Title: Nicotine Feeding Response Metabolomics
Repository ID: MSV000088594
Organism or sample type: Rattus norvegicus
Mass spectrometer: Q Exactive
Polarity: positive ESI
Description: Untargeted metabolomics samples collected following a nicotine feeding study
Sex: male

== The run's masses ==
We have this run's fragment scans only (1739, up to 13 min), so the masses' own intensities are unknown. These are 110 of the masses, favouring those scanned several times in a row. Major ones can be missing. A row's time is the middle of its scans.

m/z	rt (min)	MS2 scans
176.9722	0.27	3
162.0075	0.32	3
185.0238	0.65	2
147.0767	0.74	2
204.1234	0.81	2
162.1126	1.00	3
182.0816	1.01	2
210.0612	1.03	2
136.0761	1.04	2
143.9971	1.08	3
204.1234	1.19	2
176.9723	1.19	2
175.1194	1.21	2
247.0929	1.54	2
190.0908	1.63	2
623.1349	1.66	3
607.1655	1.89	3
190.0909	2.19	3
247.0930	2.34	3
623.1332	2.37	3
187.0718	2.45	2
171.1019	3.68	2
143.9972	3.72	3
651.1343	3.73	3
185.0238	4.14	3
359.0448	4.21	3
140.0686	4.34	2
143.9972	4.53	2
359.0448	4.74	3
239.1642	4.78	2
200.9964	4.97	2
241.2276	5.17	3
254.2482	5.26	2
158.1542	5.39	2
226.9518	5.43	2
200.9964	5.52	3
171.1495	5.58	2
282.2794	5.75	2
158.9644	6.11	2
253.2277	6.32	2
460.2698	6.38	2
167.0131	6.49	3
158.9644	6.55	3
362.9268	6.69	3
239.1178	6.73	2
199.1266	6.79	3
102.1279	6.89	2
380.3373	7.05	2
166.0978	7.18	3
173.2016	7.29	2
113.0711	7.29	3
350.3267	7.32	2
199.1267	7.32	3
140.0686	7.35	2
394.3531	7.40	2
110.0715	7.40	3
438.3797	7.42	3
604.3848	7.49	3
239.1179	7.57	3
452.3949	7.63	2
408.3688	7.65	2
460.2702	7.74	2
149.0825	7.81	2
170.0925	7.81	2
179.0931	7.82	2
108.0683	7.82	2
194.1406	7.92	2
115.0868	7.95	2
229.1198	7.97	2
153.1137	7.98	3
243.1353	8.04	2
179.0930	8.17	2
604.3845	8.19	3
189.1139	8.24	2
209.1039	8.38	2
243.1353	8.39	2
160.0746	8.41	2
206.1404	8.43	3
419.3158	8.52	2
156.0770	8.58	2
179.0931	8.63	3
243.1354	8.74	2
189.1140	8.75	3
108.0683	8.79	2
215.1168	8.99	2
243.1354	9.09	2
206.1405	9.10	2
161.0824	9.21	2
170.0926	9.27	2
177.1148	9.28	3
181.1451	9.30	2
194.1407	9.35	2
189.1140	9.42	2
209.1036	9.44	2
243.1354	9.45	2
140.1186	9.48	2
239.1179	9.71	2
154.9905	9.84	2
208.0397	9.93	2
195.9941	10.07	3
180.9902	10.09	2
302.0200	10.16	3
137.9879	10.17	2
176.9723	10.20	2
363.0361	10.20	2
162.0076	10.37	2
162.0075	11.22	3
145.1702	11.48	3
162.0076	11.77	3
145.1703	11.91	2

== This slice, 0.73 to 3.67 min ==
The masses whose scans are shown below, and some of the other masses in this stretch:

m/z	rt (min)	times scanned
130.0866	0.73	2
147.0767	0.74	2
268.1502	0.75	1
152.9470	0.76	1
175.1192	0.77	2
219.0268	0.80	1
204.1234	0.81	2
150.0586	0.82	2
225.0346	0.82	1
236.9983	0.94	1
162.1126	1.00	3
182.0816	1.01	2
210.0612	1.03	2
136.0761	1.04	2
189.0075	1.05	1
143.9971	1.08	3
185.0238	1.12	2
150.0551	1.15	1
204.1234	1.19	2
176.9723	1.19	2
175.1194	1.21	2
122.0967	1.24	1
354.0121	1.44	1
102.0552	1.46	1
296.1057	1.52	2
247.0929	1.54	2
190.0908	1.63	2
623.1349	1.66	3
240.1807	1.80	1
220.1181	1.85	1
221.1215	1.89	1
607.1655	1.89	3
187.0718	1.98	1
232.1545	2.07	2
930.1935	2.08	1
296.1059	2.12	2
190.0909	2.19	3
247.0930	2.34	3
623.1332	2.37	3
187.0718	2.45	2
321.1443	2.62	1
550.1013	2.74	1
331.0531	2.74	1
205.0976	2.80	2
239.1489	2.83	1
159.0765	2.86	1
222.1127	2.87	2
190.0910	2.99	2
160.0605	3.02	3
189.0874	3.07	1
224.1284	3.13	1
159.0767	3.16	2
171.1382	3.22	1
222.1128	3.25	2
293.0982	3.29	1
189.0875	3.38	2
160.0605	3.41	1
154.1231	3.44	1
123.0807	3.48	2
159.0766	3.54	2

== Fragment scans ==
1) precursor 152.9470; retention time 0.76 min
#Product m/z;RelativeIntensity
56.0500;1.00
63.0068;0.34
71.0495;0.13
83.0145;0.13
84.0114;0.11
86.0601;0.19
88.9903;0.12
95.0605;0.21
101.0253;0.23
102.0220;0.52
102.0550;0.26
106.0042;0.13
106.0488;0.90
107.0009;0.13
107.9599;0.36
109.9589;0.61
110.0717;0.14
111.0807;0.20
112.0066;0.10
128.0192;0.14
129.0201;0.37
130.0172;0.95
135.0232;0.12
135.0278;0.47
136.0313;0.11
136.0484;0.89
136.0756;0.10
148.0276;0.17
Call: No formula scored well. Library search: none.

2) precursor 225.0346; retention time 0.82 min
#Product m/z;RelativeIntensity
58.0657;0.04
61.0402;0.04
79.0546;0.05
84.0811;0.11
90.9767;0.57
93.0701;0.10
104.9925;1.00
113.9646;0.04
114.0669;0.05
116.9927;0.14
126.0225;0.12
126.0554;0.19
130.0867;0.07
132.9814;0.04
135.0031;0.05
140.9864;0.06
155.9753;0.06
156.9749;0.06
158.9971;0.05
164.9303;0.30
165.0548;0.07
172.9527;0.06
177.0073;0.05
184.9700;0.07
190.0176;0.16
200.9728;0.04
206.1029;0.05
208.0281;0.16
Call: By mass alone: 126.0554 C6H8NO2+, 93.0701 C7H9+. No formula scored well. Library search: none.

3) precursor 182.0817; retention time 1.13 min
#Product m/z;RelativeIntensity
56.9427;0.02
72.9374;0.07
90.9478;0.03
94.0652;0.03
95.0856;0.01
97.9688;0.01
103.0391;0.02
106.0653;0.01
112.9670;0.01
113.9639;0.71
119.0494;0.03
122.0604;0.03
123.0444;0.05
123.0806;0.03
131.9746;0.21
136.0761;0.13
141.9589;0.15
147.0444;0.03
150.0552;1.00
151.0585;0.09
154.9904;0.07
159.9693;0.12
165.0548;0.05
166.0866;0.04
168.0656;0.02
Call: Ion C9H12NO3+, likely [M+H]+ of C9H11NO3; structure open. Much of the strong signal is not assigned to this ion.

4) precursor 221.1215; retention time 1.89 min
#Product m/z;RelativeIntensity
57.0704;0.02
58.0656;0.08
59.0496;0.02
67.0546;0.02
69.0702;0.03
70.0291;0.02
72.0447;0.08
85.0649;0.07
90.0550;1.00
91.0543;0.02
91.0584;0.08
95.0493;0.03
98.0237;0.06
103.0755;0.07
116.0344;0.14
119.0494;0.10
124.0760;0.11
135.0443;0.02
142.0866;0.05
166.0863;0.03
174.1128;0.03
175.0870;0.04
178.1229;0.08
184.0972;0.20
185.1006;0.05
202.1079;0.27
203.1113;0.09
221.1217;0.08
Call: [M+H]+ of C9H17NO5, probably pantothenic acid, CC(C)(CO)C(O)C(=O)NCCC(=O)O. What was isolated is the M+1 isotope of that ion. (p = 0.81)

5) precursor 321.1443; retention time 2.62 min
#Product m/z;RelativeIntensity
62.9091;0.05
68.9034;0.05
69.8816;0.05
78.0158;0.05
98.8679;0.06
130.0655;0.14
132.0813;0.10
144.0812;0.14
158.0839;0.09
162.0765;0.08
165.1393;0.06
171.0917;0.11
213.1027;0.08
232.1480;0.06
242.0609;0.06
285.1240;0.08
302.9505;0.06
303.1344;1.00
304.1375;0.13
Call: Ion formula probably C16H21N2O5+. This scan alone may not settle the call. (p = 0.88).
Annotated peaks: 303.1344: C16H19N2O4+ (loss of H2O) | 285.1240: C16H17N2O3+ (loss of 2 H2O) | 213.1027: C13H13N2O+ (loss of C3H8O4) | 171.0917: C11H11N2+ (loss of C5H10O5) | 165.1393: C10H17N2+ (loss of C6H4O5) | 162.0765: C6H12NO4+ (loss of C10H9NO) | 144.0812: C10H10N+ (loss of C6H11NO5) | 132.0813: C9H10N+ (loss of C7H11NO5) | 130.0655: C9H8N+ (loss of C7H13NO5)

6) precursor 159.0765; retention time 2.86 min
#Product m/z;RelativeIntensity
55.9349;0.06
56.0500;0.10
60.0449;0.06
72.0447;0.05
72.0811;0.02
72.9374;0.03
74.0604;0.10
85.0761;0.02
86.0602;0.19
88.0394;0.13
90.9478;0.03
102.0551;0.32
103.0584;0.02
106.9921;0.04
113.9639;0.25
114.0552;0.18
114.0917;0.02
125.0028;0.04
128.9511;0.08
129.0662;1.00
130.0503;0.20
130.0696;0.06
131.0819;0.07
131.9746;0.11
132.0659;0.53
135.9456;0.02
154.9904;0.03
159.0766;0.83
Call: Composition C6H11N2O3+; not identified further. (p = 0.96).
Annotated peaks: 159.0766: C6H11N2O3+ (precursor) | 132.0659: C5H10NO3+ (loss of HCN) | 131.0819: C5H11N2O2+ (loss of CO) | 130.0503: C5H8NO3+ (loss of CH3N) | 129.0662: C5H9N2O2+ (loss of CH2O) | 114.0552: C5H8NO2+ (loss of CH3NO) | 102.0551: C4H8NO2+ (loss of C2H3NO) | 88.0394: C3H6NO2+ (loss of C3H5NO) | 86.0602: C4H8NO+ (loss of C2H3NO2) | 74.0604: C3H8NO+ (loss of C3H3NO2) | 72.0447: C3H6NO+ (loss of C3H5NO2) | 60.0449: C2H6NO+ (loss of C4H5NO2) | 56.0500: C3H6N+ (loss of C3H5NO3)

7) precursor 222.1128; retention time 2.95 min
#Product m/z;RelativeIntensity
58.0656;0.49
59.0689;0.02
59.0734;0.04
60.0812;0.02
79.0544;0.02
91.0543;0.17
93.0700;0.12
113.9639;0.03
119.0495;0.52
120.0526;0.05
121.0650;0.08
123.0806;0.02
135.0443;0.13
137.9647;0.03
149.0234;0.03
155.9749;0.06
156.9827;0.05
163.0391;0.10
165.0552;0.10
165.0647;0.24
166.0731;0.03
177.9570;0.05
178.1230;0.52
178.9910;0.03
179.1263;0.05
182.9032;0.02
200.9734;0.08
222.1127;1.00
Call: Composition C12H16NO3+; not identified further. (p = 1.00).
Annotated peaks: 222.1127: C12H16NO3+ (precursor) | 178.1230: C11H16NO+ (loss of CO2) | 165.0552: C9H9O3+ (loss of C3H7N) | 163.0391: C9H7O3+ (loss of C3H9N) | 149.0234: C8H5O3+ (loss of C4H11N) | 135.0443: C8H7O2+ (loss of C4H9NO) | 123.0806: C8H11O+ (loss of C4H5NO2) | 121.0650: C8H9O+ (loss of C4H7NO2) | 119.0495: C8H7O+ (loss of C4H9NO2) | 93.0700: C7H9+ (loss of C5H7NO3) | 91.0543: C7H7+ (loss of C5H9NO3) | 79.0544: C6H7+ (loss of C6H9NO3) | 60.0812: C3H10N+ (loss of C9H6O3) | 58.0656: C3H8N+ (loss of C9H8O3)

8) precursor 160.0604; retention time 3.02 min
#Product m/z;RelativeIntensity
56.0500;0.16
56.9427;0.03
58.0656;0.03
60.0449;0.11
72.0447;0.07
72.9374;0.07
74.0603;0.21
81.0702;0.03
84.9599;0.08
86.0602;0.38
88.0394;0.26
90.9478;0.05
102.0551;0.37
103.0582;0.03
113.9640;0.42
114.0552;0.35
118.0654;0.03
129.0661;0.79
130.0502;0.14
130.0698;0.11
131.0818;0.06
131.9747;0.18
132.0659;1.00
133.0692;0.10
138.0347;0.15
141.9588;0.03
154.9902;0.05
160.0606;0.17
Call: Composition C6H10NO4+; not identified further. Possibly formed in the source. (p = 0.98).
Annotated peaks: 160.0606: C6H10NO4+ (precursor) | 132.0659: C5H10NO3+ (loss of CO) | 130.0502: C5H8NO3+ (loss of CH2O) | 114.0552: C5H8NO2+ (loss of CH2O2) | 102.0551: C4H8NO2+ (loss of C2H2O2) | 88.0394: C3H6NO2+ (loss of C3H4O2) | 86.0602: C4H8NO+ (loss of C2H2O3) | 74.0603: C3H8NO+ (loss of C3H2O3) | 72.0447: C3H6NO+ (loss of C3H4O3) | 60.0449: C2H6NO+ (loss of C4H4O3) | 56.0500: C3H6N+ (loss of C3H4O4)

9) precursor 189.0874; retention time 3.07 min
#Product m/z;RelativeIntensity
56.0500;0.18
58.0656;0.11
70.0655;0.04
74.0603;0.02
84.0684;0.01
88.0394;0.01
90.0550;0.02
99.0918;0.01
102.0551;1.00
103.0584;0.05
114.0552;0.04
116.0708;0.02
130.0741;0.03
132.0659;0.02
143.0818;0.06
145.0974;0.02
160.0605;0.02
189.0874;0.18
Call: Composition C7H13N2O4+; not identified further. (p = 1.00). Class: Carboxylic acids and derivatives. Possibly formed in the source.
Annotated peaks: 189.0874: C7H13N2O4+ (precursor) | 143.0818: C6H11N2O2+ (loss of CH2O2) | 102.0551: C4H8NO2+ (loss of C3H5NO2) | 70.0655: C4H8N+ (loss of C3H5NO4) | 58.0656: C3H8N+ (loss of C4H5NO4) | 56.0500: C3H6N+ (loss of C4H7NO4)

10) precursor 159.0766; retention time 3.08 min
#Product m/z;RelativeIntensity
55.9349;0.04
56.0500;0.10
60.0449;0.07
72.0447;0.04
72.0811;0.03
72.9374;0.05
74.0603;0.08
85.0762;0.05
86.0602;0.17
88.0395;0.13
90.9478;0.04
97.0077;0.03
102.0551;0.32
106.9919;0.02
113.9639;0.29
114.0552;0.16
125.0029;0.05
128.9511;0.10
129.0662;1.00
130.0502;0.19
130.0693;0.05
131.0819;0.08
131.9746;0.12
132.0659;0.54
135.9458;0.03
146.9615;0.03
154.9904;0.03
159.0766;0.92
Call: Composition C6H11N2O3+; not identified further. (p = 0.96).
Annotated peaks: 159.0766: C6H11N2O3+ (precursor) | 132.0659: C5H10NO3+ (loss of HCN) | 131.0819: C5H11N2O2+ (loss of CO) | 130.0502: C5H8NO3+ (loss of CH3N) | 129.0662: C5H9N2O2+ (loss of CH2O) | 114.0552: C5H8NO2+ (loss of CH3NO) | 102.0551: C4H8NO2+ (loss of C2H3NO) | 88.0395: C3H6NO2+ (loss of C3H5NO) | 86.0602: C4H8NO+ (loss of C2H3NO2) | 85.0762: C4H9N2+ (loss of C2H2O3) | 74.0603: C3H8NO+ (loss of C3H3NO2) | 60.0449: C2H6NO+ (loss of C4H5NO2) | 56.0500: C3H6N+ (loss of C3H5NO3)

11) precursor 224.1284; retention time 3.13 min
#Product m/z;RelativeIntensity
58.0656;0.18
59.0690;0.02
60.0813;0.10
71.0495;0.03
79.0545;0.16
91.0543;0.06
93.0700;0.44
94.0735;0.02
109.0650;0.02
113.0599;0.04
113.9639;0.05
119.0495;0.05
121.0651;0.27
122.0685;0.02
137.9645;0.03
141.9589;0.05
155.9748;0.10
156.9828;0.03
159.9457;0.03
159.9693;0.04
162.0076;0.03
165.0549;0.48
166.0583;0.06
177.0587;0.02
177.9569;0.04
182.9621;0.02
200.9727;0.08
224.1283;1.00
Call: Composition C12H18NO3+; not identified further. (p = 1.00).
Annotated peaks: 224.1283: C12H18NO3+ (precursor) | 165.0549: C9H9O3+ (loss of C3H9N) | 121.0651: C8H9O+ (loss of C4H9NO2) | 119.0495: C8H7O+ (loss of C4H11NO2) | 113.0599: C6H9O2+ (loss of C6H9NO) | 93.0700: C7H9+ (loss of C5H9NO3) | 91.0543: C7H7+ (loss of C5H11NO3) | 79.0545: C6H7+ (loss of C6H11NO3) | 71.0495: C4H7O+ (loss of C8H11NO2) | 60.0813: C3H10N+ (loss of C9H8O3) | 58.0656: C3H8N+ (loss of C9H10O3)

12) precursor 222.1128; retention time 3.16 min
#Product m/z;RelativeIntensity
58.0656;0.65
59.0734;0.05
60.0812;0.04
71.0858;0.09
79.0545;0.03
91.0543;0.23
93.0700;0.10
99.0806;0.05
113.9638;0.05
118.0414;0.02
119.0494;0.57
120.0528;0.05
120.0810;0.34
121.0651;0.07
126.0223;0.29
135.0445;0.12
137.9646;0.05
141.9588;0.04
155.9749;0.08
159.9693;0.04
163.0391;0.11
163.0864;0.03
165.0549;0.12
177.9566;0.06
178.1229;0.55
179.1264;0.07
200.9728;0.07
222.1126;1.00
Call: Composition C12H16NO3+; not identified further. (p = 1.00).
Annotated peaks: 222.1126: C12H16NO3+ (precursor) | 178.1229: C11H16NO+ (loss of CO2) | 165.0549: C9H9O3+ (loss of C3H7N) | 163.0391: C9H7O3+ (loss of C3H9N) | 135.0445: C8H7O2+ (loss of C4H9NO) | 121.0651: C8H9O+ (loss of C4H7NO2) | 120.0810: C8H10N+ (loss of C4H6O3) | 119.0494: C8H7O+ (loss of C4H9NO2) | 99.0806: C6H11O+ (loss of C6H5NO2) | 93.0700: C7H9+ (loss of C5H7NO3) | 91.0543: C7H7+ (loss of C5H9NO3) | 79.0545: C6H7+ (loss of C6H9NO3) | 71.0858: C5H11+ (loss of C7H5NO3) | 60.0812: C3H10N+ (loss of C9H6O3) | 58.0656: C3H8N+ (loss of C9H8O3)

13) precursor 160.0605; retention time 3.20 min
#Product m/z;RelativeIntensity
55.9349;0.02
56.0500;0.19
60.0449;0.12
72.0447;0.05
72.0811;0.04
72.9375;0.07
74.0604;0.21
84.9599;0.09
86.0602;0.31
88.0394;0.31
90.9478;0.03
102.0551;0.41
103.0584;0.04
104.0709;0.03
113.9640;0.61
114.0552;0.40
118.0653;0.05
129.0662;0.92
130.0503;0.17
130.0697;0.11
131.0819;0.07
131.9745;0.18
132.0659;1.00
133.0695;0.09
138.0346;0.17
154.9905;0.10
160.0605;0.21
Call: Composition C6H10NO4+; not identified further. Possibly formed in the source. (p = 0.98).
Annotated peaks: 160.0605: C6H10NO4+ (precursor) | 132.0659: C5H10NO3+ (loss of CO) | 130.0503: C5H8NO3+ (loss of CH2O) | 114.0552: C5H8NO2+ (loss of CH2O2) | 102.0551: C4H8NO2+ (loss of C2H2O2) | 88.0394: C3H6NO2+ (loss of C3H4O2) | 86.0602: C4H8NO+ (loss of C2H2O3) | 74.0604: C3H8NO+ (loss of C3H2O3) | 72.0447: C3H6NO+ (loss of C3H4O3) | 60.0449: C2H6NO+ (loss of C4H4O3) | 56.0500: C3H6N+ (loss of C3H4O4)

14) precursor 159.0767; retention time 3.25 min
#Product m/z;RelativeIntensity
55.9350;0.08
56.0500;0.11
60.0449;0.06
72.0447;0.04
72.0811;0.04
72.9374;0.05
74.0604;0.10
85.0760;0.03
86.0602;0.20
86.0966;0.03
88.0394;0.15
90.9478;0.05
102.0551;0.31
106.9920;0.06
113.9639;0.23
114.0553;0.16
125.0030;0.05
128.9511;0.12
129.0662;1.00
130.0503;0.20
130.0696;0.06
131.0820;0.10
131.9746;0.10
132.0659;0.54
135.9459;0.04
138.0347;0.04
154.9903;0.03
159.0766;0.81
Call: Composition C6H11N2O3+; not identified further. (p = 0.96).
Annotated peaks: 159.0766: C6H11N2O3+ (precursor) | 132.0659: C5H10NO3+ (loss of HCN) | 131.0820: C5H11N2O2+ (loss of CO) | 130.0503: C5H8NO3+ (loss of CH3N) | 129.0662: C5H9N2O2+ (loss of CH2O) | 114.0553: C5H8NO2+ (loss of CH3NO) | 102.0551: C4H8NO2+ (loss of C2H3NO) | 88.0394: C3H6NO2+ (loss of C3H5NO) | 86.0602: C4H8NO+ (loss of C2H3NO2) | 74.0604: C3H8NO+ (loss of C3H3NO2) | 72.0447: C3H6NO+ (loss of C3H5NO2) | 60.0449: C2H6NO+ (loss of C4H5NO2) | 56.0500: C3H6N+ (loss of C3H5NO3)

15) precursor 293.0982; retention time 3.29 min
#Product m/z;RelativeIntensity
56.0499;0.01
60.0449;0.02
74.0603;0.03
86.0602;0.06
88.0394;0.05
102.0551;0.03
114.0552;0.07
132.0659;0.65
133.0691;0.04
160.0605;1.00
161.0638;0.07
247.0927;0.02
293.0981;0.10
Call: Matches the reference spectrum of EDTA. Formula C10H16N2O8, ion [M+H]+, structure O=C(O)CN(CCN(CC(=O)O)CC(=O)O)CC(=O)O. Belongs to Organic acids and derivatives / Carboxylic acids and derivatives.
Annotated peaks: 293.0981: C10H17N2O8+ (precursor) | 247.0927: C9H15N2O6+ (loss of CH2O2) | 160.0605: C6H10NO4+ (piece *CCN(CC(=O)O)CC(=O)O) | 132.0659: C5H10NO3+ (loss of C5H7NO5) | 114.0552: C5H8NO2+ (loss of C5H9NO6) | 102.0551: C4H8NO2+ (loss of C6H9NO6) | 88.0394: C3H6NO2+ | 86.0602: C4H8NO+ | 74.0603: C3H8NO+ | 60.0449: C2H6NO+ | 56.0499: C3H6N+

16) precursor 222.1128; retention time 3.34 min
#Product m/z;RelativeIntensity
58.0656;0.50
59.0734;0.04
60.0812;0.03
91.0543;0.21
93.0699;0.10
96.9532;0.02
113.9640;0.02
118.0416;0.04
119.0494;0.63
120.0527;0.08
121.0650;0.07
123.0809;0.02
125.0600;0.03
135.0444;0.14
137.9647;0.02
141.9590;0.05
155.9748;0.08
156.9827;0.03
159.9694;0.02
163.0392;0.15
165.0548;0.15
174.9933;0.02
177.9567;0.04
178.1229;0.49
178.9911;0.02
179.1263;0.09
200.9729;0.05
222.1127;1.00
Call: Composition C12H16NO3+; not identified further. (p = 1.00).
Annotated peaks: 222.1127: C12H16NO3+ (precursor) | 178.1229: C11H16NO+ (loss of CO2) | 165.0548: C9H9O3+ (loss of C3H7N) | 163.0392: C9H7O3+ (loss of C3H9N) | 135.0444: C8H7O2+ (loss of C4H9NO) | 125.0600: C7H9O2+ (loss of C5H7NO) | 121.0650: C8H9O+ (loss of C4H7NO2) | 119.0494: C8H7O+ (loss of C4H9NO2) | 93.0699: C7H9+ (loss of C5H7NO3) | 91.0543: C7H7+ (loss of C5H9NO3) | 60.0812: C3H10N+ (loss of C9H6O3) | 58.0656: C3H8N+ (loss of C9H8O3)

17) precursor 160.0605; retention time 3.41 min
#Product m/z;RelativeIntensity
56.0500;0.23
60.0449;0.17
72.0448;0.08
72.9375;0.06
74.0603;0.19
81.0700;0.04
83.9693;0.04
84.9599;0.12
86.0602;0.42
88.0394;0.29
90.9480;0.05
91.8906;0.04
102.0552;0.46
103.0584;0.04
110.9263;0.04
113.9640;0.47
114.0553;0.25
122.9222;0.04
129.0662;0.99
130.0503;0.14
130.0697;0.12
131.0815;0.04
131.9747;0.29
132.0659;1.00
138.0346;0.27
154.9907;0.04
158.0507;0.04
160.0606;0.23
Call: Composition C6H10NO4+; not identified further. Possibly formed in the source. (p = 0.98).
Annotated peaks: 160.0606: C6H10NO4+ (precursor) | 132.0659: C5H10NO3+ (loss of CO) | 130.0503: C5H8NO3+ (loss of CH2O) | 114.0553: C5H8NO2+ (loss of CH2O2) | 102.0552: C4H8NO2+ (loss of C2H2O2) | 88.0394: C3H6NO2+ (loss of C3H4O2) | 86.0602: C4H8NO+ (loss of C2H2O3) | 74.0603: C3H8NO+ (loss of C3H2O3) | 72.0448: C3H6NO+ (loss of C3H4O3) | 60.0449: C2H6NO+ (loss of C4H4O3) | 56.0500: C3H6N+ (loss of C3H4O4)

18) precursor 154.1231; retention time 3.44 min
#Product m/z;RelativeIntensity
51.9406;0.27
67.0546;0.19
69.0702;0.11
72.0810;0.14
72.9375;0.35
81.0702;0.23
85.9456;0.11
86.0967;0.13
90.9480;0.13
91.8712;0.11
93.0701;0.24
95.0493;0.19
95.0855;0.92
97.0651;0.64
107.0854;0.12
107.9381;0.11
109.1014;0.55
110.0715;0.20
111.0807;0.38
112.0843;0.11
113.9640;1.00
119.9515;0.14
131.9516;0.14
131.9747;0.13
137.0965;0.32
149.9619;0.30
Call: Ion formula probably C9H16NO+. (p = 0.90).
Annotated peaks: 137.0965: C9H13O+ (loss of NH3) | 111.0807: C7H11O+ (loss of C2H5N) | 109.1014: C8H13+ (loss of CH3NO) | 107.0854: C8H11+ (loss of CH5NO) | 97.0651: C6H9O+ (loss of C3H7N) | 95.0855: C7H11+ (loss of C2H5NO) | 95.0493: C6H7O+ (loss of C3H9N) | 93.0701: C7H9+ (loss of C2H7NO) | 86.0967: C5H12N+ (loss of C4H4O) | 81.0702: C6H9+ (loss of C3H7NO) | 72.0810: C4H10N+ (loss of C5H6O) | 69.0702: C5H9+ (loss of C4H7NO) | 67.0546: C5H7+ (loss of C4H9NO)

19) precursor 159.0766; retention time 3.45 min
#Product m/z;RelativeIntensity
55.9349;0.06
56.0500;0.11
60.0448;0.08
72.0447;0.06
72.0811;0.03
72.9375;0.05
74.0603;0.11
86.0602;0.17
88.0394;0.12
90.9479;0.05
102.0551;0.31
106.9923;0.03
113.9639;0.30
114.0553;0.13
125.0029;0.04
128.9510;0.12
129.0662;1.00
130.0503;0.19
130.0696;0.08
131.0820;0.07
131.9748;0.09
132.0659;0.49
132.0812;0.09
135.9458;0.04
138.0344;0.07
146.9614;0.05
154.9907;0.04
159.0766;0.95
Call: Composition C6H11N2O3+; not identified further. (p = 0.96).
Annotated peaks: 159.0766: C6H11N2O3+ (precursor) | 132.0659: C5H10NO3+ (loss of HCN) | 131.0820: C5H11N2O2+ (loss of CO) | 130.0503: C5H8NO3+ (loss of CH3N) | 129.0662: C5H9N2O2+ (loss of CH2O) | 114.0553: C5H8NO2+ (loss of CH3NO) | 102.0551: C4H8NO2+ (loss of C2H3NO) | 88.0394: C3H6NO2+ (loss of C3H5NO) | 86.0602: C4H8NO+ (loss of C2H3NO2) | 74.0603: C3H8NO+ (loss of C3H3NO2) | 72.0447: C3H6NO+ (loss of C3H5NO2) | 60.0448: C2H6NO+ (loss of C4H5NO2) | 56.0500: C3H6N+ (loss of C3H5NO3)

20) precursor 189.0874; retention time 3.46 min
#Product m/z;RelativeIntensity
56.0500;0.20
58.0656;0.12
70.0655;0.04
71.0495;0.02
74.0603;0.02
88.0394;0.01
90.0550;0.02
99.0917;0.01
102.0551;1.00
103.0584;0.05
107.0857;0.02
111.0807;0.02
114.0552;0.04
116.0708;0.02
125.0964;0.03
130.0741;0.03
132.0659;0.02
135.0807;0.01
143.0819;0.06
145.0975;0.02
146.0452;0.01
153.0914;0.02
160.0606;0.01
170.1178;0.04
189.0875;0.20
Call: Composition C7H13N2O4+; not identified further. (p = 1.00). Class: Carboxylic acids and derivatives. Possibly formed in the source.
Annotated peaks: 189.0875: C7H13N2O4+ (precursor) | 143.0819: C6H11N2O2+ (loss of CH2O2) | 102.0551: C4H8NO2+ (loss of C3H5NO2) | 70.0655: C4H8N+ (loss of C3H5NO4) | 58.0656: C3H8N+ (loss of C4H5NO4) | 56.0500: C3H6N+ (loss of C4H7NO4)

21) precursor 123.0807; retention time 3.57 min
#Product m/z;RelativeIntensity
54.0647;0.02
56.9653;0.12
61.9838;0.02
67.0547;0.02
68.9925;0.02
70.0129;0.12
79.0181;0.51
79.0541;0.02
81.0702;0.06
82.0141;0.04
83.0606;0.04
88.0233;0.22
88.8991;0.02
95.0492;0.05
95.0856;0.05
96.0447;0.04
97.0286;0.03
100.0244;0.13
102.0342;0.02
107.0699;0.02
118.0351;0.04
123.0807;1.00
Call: Ion C8H11O+, likely [M+H]+ of C8H10O; structure open. (p = 0.96).
Annotated peaks: 123.0807: C8H11O+ (precursor) | 95.0856: C7H11+ (loss of CO) | 95.0492: C6H7O+ (loss of C2H4) | 81.0702: C6H9+ (loss of C2H2O) | 79.0541: C6H7+ (loss of C2H4O) | 79.0181: C5H3O+ (loss of C3H8) | 67.0547: C5H7+ (loss of C3H4O)

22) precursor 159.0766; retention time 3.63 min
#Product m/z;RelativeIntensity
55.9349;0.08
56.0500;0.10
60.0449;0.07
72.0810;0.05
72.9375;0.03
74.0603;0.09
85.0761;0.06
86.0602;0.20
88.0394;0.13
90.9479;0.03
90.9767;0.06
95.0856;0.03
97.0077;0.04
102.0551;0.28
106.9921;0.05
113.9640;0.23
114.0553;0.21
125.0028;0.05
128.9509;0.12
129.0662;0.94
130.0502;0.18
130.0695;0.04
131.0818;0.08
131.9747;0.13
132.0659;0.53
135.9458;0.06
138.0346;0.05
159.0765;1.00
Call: Composition C6H11N2O3+; not identified further. (p = 0.96).
Annotated peaks: 159.0765: C6H11N2O3+ (precursor) | 132.0659: C5H10NO3+ (loss of HCN) | 131.0818: C5H11N2O2+ (loss of CO) | 130.0502: C5H8NO3+ (loss of CH3N) | 129.0662: C5H9N2O2+ (loss of CH2O) | 114.0553: C5H8NO2+ (loss of CH3NO) | 102.0551: C4H8NO2+ (loss of C2H3NO) | 88.0394: C3H6NO2+ (loss of C3H5NO) | 86.0602: C4H8NO+ (loss of C2H3NO2) | 85.0761: C4H9N2+ (loss of C2H2O3) | 74.0603: C3H8NO+ (loss of C3H3NO2) | 72.0810: C4H10N+ (loss of C2HNO3) | 60.0449: C2H6NO+ (loss of C4H5NO2) | 56.0500: C3H6N+ (loss of C3H5NO3)

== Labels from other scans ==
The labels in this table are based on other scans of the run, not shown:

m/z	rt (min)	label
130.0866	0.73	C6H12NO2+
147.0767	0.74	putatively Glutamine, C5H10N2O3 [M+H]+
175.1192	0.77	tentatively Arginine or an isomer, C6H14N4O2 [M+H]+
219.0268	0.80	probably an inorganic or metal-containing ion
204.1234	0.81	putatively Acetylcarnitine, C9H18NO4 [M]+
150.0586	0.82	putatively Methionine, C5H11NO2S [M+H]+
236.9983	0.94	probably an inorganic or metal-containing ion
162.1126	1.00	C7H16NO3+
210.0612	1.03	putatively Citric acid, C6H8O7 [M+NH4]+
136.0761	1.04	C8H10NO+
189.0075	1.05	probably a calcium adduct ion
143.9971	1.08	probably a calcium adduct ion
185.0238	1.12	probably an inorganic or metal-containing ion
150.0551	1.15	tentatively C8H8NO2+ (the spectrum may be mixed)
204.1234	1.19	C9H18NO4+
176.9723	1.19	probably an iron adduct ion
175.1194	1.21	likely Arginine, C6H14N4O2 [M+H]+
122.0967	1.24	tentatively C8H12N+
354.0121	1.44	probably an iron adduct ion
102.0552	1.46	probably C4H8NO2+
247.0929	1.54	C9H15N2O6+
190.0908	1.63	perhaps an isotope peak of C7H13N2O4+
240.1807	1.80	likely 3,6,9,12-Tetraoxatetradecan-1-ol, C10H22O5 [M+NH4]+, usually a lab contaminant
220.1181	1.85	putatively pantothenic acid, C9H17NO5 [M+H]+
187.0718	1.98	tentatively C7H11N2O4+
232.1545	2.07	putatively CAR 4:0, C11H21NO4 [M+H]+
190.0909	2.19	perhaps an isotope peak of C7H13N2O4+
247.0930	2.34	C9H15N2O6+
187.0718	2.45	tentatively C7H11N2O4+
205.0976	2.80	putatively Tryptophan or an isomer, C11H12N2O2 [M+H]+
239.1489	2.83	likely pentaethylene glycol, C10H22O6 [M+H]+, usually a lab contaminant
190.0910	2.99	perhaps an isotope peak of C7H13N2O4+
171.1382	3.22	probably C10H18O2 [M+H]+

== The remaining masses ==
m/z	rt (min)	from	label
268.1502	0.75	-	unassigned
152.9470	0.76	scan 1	unassigned
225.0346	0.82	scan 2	unassigned
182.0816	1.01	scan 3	probably C9H11NO3 [M+H]+ (the spectrum may be mixed)
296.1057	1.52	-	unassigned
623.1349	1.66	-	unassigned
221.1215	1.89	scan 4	perhaps an isotope peak of C9H18NO5+
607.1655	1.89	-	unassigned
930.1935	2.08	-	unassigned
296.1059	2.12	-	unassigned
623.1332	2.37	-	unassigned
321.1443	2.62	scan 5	tentatively C16H21N2O5+
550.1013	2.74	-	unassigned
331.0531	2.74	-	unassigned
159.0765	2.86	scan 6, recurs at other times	C6H11N2O3+ (perhaps background, or a peak's tail)
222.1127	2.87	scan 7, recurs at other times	C12H16NO3+ (perhaps background, or a peak's tail)
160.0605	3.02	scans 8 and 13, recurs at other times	C6H10NO4+ (perhaps background, or a peak's tail)
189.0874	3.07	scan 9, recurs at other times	C7H13N2O4+ (perhaps background, or a peak's tail)
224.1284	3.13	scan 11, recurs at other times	C12H18NO3+ (perhaps background, or a peak's tail)
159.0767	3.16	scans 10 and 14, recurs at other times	C6H11N2O3+ (perhaps background, or a peak's tail)
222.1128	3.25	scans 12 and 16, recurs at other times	C12H16NO3+ (perhaps background, or a peak's tail)
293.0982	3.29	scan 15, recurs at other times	putatively EDTA, C10H16N2O8 [M+H]+, usually a lab contaminant (perhaps background, or a peak's tail)
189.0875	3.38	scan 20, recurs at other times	C7H13N2O4+ (perhaps background, or a peak's tail)
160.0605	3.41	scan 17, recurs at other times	C6H10NO4+ (perhaps background, or a peak's tail)
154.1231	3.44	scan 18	tentatively C9H16NO+
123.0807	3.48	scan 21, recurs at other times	probably C8H10O [M+H]+ (perhaps background, or a peak's tail)
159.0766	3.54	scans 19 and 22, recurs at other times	C6H11N2O3+ (perhaps background, or a peak's tail)